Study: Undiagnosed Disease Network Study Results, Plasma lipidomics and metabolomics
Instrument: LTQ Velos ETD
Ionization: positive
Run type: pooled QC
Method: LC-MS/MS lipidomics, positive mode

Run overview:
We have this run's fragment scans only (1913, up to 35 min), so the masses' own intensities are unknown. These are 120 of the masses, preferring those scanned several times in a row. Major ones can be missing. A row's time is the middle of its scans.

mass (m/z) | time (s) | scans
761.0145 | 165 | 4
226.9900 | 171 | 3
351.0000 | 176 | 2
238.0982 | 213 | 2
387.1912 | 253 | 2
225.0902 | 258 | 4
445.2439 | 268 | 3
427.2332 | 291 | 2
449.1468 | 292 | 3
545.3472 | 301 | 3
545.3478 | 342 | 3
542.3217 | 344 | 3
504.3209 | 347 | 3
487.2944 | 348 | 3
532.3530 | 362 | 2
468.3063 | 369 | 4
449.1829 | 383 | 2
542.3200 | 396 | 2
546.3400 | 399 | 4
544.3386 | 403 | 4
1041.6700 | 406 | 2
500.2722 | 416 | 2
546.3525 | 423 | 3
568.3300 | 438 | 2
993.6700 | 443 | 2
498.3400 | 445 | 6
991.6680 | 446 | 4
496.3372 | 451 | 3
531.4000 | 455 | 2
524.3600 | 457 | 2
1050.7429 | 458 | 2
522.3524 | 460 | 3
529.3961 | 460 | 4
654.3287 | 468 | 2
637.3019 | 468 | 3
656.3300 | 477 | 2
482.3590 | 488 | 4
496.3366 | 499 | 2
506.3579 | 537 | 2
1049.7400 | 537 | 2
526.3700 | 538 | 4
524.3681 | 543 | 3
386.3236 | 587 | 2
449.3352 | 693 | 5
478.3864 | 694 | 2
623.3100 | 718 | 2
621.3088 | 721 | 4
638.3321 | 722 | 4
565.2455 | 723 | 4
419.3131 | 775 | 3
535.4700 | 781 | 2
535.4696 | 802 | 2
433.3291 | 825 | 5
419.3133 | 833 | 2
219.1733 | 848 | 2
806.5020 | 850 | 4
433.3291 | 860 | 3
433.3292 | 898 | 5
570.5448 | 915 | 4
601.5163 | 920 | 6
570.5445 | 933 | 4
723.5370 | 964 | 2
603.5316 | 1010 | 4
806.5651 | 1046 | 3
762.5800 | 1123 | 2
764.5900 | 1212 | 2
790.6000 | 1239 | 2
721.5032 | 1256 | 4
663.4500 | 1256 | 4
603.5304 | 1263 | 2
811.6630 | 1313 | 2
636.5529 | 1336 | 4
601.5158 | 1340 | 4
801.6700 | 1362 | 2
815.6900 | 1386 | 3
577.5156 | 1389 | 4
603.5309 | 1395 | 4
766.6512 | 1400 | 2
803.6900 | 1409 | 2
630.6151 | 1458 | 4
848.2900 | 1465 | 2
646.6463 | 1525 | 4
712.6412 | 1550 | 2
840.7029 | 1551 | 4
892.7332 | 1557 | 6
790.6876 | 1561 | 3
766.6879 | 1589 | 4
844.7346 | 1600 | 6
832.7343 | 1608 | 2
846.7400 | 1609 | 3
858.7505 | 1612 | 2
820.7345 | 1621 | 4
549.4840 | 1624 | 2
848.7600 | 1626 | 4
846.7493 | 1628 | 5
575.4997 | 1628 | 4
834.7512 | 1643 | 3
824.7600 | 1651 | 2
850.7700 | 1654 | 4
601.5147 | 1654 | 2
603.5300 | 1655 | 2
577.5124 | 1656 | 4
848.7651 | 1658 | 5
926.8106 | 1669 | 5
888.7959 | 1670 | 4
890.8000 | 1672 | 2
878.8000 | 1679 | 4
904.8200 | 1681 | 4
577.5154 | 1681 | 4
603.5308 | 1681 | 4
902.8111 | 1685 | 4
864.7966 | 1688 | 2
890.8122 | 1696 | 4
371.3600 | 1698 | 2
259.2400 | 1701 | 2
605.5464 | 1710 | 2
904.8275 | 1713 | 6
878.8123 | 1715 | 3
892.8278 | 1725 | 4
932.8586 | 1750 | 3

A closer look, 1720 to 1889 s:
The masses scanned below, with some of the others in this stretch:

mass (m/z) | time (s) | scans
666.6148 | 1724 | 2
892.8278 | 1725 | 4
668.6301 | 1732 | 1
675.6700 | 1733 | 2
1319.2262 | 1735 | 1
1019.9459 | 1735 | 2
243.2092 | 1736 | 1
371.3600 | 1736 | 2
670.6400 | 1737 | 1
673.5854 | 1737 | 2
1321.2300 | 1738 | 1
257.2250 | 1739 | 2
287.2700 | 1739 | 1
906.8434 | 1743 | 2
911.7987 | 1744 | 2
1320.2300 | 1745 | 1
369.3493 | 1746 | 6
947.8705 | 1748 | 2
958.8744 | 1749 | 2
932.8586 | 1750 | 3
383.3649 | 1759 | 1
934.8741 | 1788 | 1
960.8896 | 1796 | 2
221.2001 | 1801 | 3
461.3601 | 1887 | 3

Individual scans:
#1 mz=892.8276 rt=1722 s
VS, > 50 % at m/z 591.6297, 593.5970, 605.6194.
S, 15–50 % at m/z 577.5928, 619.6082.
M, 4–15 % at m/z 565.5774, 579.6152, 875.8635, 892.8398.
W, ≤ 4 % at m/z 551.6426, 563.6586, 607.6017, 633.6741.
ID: Ion formula probably C56H110NO6+. This scan alone may not settle the call. Estimated probability 0.84.
Fragment ions:
605.6194 C41H81O2+
892.8398 C56H110NO6+ precursor

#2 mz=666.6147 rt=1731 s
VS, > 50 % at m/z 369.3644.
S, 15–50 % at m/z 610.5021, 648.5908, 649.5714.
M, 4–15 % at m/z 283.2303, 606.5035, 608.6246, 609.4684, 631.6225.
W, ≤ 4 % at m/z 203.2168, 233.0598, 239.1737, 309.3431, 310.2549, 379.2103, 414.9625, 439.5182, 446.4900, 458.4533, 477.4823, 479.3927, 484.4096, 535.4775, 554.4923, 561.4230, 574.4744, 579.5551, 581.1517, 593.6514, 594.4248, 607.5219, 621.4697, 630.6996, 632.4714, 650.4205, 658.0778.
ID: The ion is C45H80NO2+. This scan alone may not settle the call. Some main peaks are unassigned, so the spectrum may be mixed.

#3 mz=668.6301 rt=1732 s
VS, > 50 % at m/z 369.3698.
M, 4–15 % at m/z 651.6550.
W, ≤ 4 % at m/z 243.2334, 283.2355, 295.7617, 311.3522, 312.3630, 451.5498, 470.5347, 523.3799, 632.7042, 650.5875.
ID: Ion formula probably C45H82NO2+. This scan alone may not settle the call.

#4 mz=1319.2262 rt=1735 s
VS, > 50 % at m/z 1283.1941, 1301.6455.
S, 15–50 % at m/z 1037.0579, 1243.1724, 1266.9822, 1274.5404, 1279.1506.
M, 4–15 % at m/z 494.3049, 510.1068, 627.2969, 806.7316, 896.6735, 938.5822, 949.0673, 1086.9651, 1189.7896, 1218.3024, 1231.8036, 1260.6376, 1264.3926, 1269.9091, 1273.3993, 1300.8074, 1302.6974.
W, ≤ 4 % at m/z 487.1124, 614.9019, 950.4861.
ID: The ion is C90H160NO4+. This ion alone may not settle the call.

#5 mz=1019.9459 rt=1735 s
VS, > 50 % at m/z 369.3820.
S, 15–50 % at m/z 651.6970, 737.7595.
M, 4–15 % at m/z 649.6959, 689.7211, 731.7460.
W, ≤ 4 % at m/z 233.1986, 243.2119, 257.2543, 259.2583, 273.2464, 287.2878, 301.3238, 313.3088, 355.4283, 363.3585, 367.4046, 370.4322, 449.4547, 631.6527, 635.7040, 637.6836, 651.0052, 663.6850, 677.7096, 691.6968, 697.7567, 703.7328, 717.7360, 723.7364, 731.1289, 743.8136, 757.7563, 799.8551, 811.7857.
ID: Ion formula probably C72H123O2+. This scan alone may not settle the call. Some main peaks are unassigned, so the spectrum may be mixed.

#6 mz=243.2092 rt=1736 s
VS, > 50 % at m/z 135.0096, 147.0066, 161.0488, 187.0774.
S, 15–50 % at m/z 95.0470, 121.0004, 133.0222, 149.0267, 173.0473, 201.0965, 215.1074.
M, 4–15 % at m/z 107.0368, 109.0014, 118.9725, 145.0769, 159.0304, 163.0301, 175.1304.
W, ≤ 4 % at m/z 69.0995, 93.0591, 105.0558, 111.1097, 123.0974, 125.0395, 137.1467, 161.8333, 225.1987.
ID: The ion is C18H27+. This scan alone may not settle the call. Some main peaks are unassigned, so the spectrum may be mixed.

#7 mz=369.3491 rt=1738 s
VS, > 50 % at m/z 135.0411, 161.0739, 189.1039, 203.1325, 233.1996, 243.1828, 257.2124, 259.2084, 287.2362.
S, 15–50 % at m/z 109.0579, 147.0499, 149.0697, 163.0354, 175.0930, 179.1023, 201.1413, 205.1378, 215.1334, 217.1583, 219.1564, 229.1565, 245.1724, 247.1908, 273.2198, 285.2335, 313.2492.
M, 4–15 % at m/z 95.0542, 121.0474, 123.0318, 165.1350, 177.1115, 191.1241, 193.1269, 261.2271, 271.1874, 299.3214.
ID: The ion is C27H45+. This scan alone may not settle the call. Some main peaks are unassigned, so the spectrum may be mixed.

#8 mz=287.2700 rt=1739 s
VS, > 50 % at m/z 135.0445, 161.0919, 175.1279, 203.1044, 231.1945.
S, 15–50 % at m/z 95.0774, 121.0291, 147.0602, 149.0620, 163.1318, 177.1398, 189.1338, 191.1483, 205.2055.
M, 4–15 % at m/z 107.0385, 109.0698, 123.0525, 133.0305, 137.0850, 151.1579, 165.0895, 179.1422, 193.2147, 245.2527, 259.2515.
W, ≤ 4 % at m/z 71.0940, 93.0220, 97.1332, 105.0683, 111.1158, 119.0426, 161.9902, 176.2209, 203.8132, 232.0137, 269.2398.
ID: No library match. No confident formula.

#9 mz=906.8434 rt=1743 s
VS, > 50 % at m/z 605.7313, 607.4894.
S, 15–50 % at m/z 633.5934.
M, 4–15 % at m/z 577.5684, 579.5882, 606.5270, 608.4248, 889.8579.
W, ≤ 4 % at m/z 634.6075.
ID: Ion formula probably C57H112NO6+.

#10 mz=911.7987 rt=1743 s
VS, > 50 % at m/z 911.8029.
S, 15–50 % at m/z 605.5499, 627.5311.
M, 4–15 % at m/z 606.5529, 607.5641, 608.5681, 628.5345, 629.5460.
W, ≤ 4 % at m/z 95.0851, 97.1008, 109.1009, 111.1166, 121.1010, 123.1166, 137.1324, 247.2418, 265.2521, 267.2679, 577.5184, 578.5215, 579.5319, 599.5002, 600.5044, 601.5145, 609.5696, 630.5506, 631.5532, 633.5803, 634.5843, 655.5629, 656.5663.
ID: C57H108NaO6+; most likely C57H108O6 as [M+Na]+. No structure assigned. Estimated probability 0.87. Likely class: Glycerolipids.
Fragment ions:
95.0851 C7H11+
97.1008 C7H13+
109.1009 C8H13+
123.1166 C9H15+
265.2521 C18H33O+
267.2679 C18H35O+
577.5184 C37H69O4+
599.5002 C37H68NaO4+
605.5499 C39H73O4+
607.5641 C39H75O4+
627.5311 C39H72NaO4+
629.5460 C39H74NaO4+
633.5803 C41H77O4+
655.5629 C41H76NaO4+
911.8029 C57H108NaO6+ precursor

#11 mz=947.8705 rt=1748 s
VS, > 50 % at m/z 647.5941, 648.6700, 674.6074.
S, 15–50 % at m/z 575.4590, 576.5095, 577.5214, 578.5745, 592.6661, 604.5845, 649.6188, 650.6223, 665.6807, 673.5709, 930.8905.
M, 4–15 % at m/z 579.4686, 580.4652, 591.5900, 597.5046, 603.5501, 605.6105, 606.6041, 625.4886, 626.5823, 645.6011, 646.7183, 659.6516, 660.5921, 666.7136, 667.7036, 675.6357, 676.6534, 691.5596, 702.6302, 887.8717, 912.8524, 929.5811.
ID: Ion formula probably C59H115N2O6+. This ion alone may not settle the call.

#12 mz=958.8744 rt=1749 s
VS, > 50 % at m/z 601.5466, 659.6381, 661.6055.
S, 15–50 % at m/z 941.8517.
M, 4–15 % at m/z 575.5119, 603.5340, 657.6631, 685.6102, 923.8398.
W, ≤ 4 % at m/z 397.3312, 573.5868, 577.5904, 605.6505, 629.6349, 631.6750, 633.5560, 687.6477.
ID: The ion is C61H116NO6+.

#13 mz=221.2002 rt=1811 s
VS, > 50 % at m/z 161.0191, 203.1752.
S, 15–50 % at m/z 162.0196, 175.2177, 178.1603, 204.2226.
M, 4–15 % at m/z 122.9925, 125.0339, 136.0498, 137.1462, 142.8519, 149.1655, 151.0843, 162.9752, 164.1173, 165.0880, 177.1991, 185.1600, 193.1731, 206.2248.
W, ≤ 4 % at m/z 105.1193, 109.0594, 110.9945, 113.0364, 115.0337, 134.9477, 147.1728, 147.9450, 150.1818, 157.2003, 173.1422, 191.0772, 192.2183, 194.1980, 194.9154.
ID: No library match. No confident formula.

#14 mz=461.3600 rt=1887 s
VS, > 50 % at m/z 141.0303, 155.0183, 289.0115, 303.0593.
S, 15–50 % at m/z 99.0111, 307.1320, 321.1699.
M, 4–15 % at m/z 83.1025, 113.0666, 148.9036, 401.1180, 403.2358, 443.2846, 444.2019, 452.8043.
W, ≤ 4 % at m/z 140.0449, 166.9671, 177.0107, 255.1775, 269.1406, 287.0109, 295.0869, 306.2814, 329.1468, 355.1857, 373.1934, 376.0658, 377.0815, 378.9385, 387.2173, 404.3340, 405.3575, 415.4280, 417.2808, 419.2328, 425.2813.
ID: Ion formula probably C29H49O4+. This ion alone may not settle the call. Some main peaks are unassigned, so the spectrum may be mixed.

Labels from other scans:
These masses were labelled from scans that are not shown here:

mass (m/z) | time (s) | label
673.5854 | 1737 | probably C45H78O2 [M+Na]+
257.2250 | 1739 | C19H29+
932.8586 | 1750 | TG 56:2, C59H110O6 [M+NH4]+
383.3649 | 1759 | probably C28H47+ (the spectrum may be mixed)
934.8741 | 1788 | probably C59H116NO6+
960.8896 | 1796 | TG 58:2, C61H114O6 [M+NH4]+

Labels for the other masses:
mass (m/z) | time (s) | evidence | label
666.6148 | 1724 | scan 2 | probably C45H80NO2+ (the spectrum may be mixed)
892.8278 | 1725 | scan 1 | tentatively C56H110NO6+
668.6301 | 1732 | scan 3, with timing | probably [M+NH4]+ of the molecule that gives 673.5854 (C45H78O2)
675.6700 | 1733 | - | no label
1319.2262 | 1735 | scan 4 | probably C90H160NO4+
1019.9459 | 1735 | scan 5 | tentatively C72H123O2+ (the spectrum may be mixed)
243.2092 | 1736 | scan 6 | probably C18H27+ (the spectrum may be mixed)
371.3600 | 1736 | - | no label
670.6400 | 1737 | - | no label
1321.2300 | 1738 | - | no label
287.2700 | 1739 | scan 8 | no label
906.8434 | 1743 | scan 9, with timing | probably [M+NH4]+ of the molecule that gives 911.7987 (C57H108O6)
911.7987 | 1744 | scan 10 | probably C57H108O6 [M+Na]+
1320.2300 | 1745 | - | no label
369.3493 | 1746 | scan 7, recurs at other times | probably C27H45+ (the spectrum may be mixed) (perhaps background, or a peak's tail)
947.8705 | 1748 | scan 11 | tentatively C59H115N2O6+
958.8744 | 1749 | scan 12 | probably C61H116NO6+
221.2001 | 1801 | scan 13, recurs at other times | no label (perhaps background, or a peak's tail)
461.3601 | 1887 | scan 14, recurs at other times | tentatively C29H49O4+ (the spectrum may be mixed) (perhaps background, or a peak's tail)

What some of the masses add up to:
- At 1737 s, 2 masses probably come from one molecule, C45H78O2: 673.5854 [M+Na]+ and 668.6301 [M+NH4]+.
- At 1744 s, 2 masses probably come from one molecule, C57H108O6: 911.7987 [M+Na]+ and 906.8434 [M+NH4]+.